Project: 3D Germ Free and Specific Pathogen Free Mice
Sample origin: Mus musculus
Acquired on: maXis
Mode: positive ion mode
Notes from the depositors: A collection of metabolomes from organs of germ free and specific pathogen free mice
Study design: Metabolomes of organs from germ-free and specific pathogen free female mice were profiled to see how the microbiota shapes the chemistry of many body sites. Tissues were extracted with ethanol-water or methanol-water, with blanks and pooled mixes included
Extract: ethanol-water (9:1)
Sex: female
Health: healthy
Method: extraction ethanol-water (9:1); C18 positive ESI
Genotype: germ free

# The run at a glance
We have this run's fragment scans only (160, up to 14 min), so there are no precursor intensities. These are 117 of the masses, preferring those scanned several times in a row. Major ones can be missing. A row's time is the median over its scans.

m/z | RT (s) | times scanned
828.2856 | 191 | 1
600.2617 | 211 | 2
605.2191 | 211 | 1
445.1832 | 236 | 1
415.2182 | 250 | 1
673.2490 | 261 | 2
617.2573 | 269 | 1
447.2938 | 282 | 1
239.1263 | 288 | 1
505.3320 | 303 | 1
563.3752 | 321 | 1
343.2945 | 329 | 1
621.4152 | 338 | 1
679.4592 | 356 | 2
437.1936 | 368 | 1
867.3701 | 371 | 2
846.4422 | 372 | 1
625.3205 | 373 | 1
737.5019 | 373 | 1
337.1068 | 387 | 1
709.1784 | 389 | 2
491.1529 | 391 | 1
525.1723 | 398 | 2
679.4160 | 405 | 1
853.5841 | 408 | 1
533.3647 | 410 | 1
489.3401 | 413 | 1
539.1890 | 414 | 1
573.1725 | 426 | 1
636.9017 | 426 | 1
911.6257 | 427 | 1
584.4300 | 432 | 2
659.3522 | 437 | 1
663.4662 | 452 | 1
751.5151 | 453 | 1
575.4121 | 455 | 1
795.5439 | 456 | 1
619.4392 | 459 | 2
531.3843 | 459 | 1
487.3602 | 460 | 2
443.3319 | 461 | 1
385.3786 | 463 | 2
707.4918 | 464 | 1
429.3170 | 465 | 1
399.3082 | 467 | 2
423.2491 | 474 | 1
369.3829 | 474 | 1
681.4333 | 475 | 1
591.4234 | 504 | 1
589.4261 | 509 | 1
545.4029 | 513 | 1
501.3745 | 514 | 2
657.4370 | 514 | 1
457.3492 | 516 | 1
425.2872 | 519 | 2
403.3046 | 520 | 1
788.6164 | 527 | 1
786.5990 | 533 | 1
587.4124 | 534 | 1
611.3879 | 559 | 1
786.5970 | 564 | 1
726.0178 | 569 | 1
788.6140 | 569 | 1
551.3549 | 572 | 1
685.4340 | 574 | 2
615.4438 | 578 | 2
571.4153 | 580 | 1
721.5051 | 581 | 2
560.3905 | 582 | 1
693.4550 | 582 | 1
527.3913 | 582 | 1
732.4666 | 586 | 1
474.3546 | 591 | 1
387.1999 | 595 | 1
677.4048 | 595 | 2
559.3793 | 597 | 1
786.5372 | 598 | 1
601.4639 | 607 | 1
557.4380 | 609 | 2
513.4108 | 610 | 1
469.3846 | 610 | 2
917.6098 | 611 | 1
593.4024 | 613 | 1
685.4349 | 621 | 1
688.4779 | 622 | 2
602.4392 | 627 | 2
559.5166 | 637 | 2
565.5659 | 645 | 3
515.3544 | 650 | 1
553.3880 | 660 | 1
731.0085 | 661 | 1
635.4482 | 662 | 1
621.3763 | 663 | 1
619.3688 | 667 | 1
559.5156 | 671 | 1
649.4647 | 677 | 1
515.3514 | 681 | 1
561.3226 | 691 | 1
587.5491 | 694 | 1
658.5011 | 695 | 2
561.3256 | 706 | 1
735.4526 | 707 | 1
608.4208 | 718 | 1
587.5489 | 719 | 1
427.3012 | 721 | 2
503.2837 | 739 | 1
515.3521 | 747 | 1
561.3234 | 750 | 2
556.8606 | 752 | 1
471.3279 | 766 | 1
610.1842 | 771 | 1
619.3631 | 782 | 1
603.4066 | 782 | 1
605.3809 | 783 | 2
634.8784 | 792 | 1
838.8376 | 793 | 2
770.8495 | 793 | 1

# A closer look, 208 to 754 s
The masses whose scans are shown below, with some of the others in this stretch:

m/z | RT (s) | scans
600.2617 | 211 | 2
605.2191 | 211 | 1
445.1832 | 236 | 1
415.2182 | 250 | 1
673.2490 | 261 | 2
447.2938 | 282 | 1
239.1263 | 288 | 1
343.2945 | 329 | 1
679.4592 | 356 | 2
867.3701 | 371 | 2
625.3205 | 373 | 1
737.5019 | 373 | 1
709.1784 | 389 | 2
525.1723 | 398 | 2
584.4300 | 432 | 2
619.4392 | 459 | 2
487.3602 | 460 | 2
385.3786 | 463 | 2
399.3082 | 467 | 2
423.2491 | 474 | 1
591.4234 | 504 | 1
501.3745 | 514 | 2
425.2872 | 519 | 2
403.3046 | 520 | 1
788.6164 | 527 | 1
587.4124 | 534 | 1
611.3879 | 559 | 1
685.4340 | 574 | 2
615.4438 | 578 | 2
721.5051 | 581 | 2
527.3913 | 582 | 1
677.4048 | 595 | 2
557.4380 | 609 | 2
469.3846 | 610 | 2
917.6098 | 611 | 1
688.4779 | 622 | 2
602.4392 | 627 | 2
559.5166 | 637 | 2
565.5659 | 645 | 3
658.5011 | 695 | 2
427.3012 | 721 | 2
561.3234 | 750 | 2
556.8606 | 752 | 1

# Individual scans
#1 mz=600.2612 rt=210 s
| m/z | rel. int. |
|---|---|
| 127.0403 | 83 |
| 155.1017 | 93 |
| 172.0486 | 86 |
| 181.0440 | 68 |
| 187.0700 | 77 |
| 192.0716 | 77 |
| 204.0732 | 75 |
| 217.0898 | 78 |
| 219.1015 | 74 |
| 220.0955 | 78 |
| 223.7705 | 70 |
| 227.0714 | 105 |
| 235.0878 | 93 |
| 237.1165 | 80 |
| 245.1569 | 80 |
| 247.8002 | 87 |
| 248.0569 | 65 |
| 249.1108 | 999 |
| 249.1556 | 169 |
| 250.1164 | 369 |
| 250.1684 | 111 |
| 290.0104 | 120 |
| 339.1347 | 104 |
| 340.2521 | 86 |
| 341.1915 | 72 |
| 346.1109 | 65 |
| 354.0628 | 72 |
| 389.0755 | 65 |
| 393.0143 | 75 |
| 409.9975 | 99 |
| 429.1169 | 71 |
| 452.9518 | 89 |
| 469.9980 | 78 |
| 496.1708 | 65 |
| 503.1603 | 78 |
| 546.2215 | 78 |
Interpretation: Ion C28H42NO13+, likely [M+NH4]+ of C28H38O13; structure open. (p = 0.84).
Annotated peaks:
219.1015: C13H15O3+
220.0955: C12H14NO3+
227.0714: C14H11O3+
248.0569: C12H10NO5+
249.1108: C14H17O4+
341.1915: C25H25O+
546.2215: C24H36NO13+ (loss of C4H6)

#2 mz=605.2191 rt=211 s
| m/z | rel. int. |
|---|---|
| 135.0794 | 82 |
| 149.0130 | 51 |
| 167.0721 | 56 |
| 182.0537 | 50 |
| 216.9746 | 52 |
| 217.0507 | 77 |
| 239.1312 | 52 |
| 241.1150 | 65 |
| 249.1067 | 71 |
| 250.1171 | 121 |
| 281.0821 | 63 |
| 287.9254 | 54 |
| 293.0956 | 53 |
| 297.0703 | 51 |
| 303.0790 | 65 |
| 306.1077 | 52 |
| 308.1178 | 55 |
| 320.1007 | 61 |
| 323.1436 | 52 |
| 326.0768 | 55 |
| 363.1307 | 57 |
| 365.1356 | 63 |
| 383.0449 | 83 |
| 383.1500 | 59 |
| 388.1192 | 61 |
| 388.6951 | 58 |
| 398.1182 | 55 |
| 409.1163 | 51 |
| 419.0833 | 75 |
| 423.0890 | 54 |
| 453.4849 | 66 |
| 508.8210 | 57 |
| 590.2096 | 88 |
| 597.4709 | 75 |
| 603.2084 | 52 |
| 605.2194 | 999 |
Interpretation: Appears at about the same time as scan 1, and together they fit one molecule, C28H38O13, as [M+NH4]+ there and [M+Na]+ here. The ion is then C28H38NaO13+.

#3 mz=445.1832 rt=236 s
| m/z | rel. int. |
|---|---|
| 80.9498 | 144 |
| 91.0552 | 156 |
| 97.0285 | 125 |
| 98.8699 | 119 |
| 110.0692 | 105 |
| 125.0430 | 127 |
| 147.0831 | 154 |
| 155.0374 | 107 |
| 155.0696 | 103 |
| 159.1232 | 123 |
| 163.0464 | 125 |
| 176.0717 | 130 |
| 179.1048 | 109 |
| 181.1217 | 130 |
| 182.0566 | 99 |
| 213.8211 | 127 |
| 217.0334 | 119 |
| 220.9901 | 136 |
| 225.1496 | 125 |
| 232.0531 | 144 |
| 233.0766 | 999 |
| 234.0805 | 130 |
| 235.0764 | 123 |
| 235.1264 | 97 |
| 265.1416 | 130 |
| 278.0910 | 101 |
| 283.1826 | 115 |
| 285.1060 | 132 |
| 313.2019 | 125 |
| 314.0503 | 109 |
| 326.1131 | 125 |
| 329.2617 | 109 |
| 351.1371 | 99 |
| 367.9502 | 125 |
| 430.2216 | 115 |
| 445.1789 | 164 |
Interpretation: Best ion formula, uncertain: C22H30NaO8+. This scan alone may not settle the call.

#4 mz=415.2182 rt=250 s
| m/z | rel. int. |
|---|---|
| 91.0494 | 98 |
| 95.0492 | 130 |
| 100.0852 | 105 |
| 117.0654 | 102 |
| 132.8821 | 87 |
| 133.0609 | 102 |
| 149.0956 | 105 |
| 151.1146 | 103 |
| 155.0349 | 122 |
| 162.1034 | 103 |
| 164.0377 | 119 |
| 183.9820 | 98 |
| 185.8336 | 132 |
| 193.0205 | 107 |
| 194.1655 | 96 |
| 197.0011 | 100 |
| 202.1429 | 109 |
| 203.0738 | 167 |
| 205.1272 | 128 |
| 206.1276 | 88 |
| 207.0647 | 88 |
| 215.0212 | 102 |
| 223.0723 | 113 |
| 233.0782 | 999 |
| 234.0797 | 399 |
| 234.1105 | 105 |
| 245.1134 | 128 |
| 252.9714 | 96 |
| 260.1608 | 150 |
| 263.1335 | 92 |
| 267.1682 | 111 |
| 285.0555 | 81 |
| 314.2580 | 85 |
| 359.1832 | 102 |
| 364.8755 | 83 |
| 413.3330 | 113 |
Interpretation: By mass alone: 155.0349 C7H7O4+, 117.0654 C4H9N2O2+. No confident formula. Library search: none.

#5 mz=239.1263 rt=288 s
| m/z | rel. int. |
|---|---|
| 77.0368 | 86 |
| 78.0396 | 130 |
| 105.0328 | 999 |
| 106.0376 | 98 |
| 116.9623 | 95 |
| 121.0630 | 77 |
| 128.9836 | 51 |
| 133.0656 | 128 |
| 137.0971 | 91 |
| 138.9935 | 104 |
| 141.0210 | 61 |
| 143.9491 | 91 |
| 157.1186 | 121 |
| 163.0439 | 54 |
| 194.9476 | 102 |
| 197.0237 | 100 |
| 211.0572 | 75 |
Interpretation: Best ion formula, uncertain: C13H19O4+. This scan alone may not settle the call. (p = 0.77).
Annotated peaks:
105.0328: C7H5O+ (loss of C6H14O3)
133.0656: C9H9O+ (loss of C4H10O3)
137.0971: C9H13O+ (loss of C4H6O3)

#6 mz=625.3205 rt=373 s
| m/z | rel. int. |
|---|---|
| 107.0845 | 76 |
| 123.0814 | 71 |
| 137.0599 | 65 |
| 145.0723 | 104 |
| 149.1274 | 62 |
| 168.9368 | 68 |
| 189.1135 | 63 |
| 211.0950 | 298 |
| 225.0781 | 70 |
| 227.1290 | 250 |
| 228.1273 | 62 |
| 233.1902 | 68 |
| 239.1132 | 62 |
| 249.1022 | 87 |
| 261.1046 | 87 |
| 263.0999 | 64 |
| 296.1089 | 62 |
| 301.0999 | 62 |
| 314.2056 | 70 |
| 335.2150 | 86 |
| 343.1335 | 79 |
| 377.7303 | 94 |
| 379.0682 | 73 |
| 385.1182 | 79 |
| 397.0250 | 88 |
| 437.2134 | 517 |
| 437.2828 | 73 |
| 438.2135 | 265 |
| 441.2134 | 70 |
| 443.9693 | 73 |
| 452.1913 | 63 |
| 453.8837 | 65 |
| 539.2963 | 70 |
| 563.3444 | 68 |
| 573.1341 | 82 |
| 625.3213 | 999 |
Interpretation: Best ion formula, uncertain: C30H50NaO12+. This ion alone may not settle the call.

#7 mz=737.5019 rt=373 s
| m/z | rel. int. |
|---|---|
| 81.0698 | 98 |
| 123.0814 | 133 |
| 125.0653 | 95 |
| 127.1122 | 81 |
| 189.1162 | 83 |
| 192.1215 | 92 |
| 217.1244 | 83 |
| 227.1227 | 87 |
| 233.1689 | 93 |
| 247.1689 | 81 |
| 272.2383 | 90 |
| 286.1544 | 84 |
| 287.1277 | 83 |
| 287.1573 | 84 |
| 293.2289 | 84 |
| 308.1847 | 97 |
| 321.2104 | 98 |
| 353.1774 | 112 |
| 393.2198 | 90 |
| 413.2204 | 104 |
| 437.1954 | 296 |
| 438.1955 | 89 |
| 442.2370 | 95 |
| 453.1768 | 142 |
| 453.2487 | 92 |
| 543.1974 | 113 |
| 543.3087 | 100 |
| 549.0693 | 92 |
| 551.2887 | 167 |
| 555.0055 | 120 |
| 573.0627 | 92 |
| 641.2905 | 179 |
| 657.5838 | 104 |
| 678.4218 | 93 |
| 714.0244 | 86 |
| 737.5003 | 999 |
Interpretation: By mass alone: 127.1122 C8H15O+, 123.0814 C8H11O+, 81.0698 C6H9+. No confident formula. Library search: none.

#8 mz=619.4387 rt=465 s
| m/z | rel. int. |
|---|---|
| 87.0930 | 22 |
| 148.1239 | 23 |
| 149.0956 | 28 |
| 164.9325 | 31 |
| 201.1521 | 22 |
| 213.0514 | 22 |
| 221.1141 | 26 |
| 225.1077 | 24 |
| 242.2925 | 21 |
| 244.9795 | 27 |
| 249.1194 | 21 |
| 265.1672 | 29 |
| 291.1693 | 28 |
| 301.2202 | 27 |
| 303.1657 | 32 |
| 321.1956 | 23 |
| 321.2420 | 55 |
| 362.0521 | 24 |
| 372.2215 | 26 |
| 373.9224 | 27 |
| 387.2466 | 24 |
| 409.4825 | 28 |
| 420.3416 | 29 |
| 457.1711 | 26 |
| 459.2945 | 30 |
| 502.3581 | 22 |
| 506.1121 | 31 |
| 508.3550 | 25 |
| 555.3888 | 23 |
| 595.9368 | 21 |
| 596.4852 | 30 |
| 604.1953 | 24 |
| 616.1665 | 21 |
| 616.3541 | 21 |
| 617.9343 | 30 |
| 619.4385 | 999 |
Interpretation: Best ion formula, uncertain: C31H64NaO10+. This ion alone may not settle the call.

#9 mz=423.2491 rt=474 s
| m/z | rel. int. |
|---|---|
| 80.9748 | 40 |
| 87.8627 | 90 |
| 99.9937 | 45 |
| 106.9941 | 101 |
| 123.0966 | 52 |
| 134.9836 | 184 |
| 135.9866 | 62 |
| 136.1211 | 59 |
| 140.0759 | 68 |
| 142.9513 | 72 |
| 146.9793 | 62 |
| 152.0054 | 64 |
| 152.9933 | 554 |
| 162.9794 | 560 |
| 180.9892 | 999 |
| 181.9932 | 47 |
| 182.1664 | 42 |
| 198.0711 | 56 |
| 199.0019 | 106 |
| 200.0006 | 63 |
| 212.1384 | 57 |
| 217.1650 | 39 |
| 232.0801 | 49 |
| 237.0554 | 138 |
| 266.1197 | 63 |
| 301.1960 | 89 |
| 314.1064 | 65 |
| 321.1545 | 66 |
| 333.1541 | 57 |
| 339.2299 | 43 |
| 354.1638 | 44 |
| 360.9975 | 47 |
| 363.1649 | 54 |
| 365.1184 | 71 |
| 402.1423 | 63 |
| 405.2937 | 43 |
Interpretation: Ion C20H40O7P+, likely [M+H]+ of C20H39O7P; structure open. This scan alone may not settle the call. (p = 0.71).
Candidates for C20H39O7P [M+H]+, with the chance of each:
dibutyl 2-dibutoxyphosphorylbutanedioate, CCCCOC(=O)CC(C(=O)OCCCC)P(=O)(OCCCC)OCCCC 11%
(1,4-dioctoxy-1,4-dioxobutan-2-yl)phosphonic acid, CCCCCCCCOC(=O)CC(C(=O)OCCCCCCCC)P(=O)(O)O 3%
other 86%
Annotated peaks:
134.9836: C3H4O4P+
162.9794: C4H4O5P+
180.9892: C4H6O6P+
339.2299: C16H36O5P+ (loss of C4H4O2)

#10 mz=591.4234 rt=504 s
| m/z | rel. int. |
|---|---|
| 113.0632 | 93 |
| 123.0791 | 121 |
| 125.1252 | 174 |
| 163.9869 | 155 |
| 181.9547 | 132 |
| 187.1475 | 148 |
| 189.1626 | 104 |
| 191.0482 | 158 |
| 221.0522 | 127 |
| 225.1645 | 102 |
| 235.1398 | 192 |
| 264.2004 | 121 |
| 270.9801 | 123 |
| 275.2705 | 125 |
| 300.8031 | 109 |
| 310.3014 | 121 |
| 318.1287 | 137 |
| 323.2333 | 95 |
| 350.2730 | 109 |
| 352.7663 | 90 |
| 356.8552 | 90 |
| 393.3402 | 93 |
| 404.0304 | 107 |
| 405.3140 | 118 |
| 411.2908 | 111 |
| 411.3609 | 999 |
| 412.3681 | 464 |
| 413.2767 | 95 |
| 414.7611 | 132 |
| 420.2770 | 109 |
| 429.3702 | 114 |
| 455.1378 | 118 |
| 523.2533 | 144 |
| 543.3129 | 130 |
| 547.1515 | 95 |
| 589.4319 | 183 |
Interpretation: The ion is C35H59O7+. Much of the strong signal is not assigned to this ion.

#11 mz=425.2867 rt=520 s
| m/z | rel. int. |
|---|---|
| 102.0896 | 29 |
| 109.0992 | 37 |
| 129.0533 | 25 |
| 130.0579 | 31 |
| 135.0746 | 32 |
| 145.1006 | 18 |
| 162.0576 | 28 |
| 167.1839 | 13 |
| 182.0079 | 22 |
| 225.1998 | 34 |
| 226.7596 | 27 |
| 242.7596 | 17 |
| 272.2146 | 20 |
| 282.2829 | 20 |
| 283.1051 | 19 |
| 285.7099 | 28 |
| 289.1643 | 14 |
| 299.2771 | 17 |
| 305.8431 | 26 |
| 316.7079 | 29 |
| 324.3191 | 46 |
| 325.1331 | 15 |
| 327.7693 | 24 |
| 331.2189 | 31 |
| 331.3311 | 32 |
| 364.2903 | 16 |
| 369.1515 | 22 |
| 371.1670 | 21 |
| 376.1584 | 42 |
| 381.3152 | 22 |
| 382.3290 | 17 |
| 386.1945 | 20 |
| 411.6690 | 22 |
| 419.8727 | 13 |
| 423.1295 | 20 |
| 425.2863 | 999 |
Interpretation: Best ion formula, uncertain: C22H42NaO6+. This ion alone may not settle the call.

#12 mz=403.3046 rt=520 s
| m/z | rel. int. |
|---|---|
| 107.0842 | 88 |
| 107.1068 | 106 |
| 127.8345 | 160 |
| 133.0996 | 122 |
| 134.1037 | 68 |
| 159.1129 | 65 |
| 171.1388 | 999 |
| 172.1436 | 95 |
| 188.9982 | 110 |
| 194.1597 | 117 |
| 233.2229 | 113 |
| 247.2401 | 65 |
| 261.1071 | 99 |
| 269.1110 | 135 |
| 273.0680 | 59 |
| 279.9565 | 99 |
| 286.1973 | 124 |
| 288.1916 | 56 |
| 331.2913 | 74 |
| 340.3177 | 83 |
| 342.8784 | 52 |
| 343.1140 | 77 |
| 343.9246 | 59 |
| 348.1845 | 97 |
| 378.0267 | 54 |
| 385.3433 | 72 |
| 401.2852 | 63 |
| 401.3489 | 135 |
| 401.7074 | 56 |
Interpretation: [M+H]+ of C22H42O6; probably Triethylene glycol bis(2-ethylhexanoate), CCCCC(CC)C(=O)OCCOCCOCCOC(=O)C(CC)CCCC or a near isomer. Much of the strong signal is not assigned to this ion.

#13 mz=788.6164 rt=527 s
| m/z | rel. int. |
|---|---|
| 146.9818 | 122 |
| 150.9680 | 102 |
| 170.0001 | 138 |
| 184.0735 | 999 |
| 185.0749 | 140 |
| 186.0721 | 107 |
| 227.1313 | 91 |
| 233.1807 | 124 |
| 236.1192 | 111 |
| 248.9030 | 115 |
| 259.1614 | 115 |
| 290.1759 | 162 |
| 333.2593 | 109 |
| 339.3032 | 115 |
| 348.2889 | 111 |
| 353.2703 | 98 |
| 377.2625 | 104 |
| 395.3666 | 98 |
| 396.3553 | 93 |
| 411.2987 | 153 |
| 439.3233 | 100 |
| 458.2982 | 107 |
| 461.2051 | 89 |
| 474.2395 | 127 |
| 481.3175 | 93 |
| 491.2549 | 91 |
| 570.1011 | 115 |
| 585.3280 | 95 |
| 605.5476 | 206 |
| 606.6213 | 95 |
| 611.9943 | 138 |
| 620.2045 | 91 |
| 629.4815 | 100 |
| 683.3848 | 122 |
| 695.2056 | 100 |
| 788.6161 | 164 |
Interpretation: Ion C44H87NO8P+, likely [M+H]+ of C44H86NO8P; structure open. (p = 0.75). Class: Glycerophospholipids.
Annotated peaks:
170.0001: C6H5NO3P+
184.0735: C5H15NO4P+
290.1759: C17H24NO3+
333.2593: C25H33+
339.3032: C25H39+
348.2889: C22H38NO2+
353.2703: C21H37O4+
395.3666: C29H47+
411.2987: C23H41NO5+•
439.3233: C25H46NO3P+•
605.5476: C39H73O4+ (loss of C5H14NO4P)
606.6213: C40H80NO2+ (loss of C4H7O6P)
788.6161: C44H87NO8P+ precursor

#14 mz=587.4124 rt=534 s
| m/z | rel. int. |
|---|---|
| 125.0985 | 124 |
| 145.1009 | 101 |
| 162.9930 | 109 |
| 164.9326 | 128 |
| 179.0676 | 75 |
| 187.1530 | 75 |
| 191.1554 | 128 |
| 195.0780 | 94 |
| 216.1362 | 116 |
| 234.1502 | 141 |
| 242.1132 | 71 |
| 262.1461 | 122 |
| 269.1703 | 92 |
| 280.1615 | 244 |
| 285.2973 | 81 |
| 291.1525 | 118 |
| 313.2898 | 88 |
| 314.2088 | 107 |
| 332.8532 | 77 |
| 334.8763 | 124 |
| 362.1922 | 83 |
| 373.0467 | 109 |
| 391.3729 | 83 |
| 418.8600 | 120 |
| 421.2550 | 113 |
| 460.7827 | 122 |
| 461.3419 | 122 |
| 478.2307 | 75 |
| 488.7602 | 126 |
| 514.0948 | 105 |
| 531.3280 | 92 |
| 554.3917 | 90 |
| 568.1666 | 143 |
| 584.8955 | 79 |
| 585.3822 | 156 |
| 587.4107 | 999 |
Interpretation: By mass alone: 145.1009 C11H13+. No confident formula. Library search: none.

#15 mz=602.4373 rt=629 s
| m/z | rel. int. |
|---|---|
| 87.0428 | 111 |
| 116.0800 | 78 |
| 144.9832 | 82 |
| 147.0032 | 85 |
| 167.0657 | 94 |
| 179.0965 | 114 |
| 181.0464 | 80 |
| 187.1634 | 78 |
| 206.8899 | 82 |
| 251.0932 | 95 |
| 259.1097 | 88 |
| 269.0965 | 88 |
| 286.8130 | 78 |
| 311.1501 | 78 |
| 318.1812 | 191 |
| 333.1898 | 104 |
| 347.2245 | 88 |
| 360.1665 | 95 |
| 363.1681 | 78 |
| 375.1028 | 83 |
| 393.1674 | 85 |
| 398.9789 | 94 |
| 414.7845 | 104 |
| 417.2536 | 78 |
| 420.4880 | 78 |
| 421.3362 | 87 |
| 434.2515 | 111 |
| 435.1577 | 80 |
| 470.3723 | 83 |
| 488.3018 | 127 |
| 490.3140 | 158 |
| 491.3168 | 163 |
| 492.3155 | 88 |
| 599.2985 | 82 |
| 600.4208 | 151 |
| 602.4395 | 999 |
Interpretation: Best ion formula, uncertain: C34H61NNaO6+. This scan alone may not settle the call.

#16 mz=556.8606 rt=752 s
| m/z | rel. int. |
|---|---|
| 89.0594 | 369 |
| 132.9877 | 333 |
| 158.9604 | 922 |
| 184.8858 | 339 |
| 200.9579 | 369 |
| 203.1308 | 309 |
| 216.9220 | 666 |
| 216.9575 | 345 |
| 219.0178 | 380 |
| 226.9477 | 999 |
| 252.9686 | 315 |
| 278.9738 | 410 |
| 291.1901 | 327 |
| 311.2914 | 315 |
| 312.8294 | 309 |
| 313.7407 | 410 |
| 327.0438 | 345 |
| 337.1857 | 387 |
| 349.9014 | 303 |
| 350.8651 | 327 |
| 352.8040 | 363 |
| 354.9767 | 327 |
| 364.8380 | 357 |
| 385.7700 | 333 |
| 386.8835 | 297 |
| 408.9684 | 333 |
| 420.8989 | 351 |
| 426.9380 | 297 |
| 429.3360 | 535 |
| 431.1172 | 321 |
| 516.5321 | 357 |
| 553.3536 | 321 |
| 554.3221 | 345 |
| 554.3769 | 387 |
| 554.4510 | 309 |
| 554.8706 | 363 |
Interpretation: Reads as inorganic or metal-containing ion. (p = 0.65)

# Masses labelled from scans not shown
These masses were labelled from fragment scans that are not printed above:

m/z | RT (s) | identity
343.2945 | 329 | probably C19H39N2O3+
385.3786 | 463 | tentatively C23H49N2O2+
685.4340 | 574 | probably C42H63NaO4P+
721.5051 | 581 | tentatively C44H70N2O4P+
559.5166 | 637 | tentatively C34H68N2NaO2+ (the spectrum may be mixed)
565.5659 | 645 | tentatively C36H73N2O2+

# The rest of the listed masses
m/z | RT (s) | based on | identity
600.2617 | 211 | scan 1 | probably C28H38O13 [M+NH4]+
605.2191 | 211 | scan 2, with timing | probably [M+Na]+ of the molecule that gives 600.2617 (C28H38O13)
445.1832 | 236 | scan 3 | tentatively C22H30NaO8+
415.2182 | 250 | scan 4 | unknown
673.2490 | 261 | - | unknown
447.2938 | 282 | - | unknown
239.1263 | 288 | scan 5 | tentatively C13H19O4+
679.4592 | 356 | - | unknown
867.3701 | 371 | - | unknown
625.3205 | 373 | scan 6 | tentatively C30H50NaO12+
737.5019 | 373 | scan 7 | unknown
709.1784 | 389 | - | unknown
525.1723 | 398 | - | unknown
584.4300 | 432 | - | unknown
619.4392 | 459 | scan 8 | tentatively C31H64NaO10+, in a PEG-type series, so probably a contaminant
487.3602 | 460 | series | likely a PEG-type polymer or detergent, in a series with steps of C2H4O
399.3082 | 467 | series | likely a PEG-type polymer or detergent, in a series with steps of C2H4O
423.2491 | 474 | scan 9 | probably C20H39O7P [M+H]+
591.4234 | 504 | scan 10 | probably C35H59O7+ (the spectrum may be mixed)
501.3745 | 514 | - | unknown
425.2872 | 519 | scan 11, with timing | probably [M+Na]+ of the molecule that gives 403.3046 (likely Triethylene glycol bis(2-ethylhexanoate) or an isomer), usually a lab contaminant
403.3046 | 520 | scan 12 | likely Triethylene glycol bis(2-ethylhexanoate) or an isomer, C22H42O6 [M+H]+ (the spectrum may be mixed), usually a lab contaminant
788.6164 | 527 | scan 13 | probably C44H86NO8P [M+H]+
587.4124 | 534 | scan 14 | unknown
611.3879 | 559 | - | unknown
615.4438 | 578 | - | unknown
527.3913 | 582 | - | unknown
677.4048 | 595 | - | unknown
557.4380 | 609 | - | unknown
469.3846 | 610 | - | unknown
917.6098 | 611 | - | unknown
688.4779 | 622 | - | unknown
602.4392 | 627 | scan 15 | tentatively C34H61NNaO6+
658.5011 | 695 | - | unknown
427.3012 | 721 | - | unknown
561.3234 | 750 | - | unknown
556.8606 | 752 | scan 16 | probably an inorganic or metal-containing ion

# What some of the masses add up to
- At 211 s, 2 masses probably come from one molecule, C28H38O13: 600.2617 [M+NH4]+ and 605.2191 [M+Na]+.
- At 520 s, 2 masses probably come from one molecule, likely Triethylene glycol bis(2-ethylhexanoate) or an isomer (C22H42O6), usually a lab contaminant: 403.3046 [M+H]+ and 425.2872 [M+Na]+.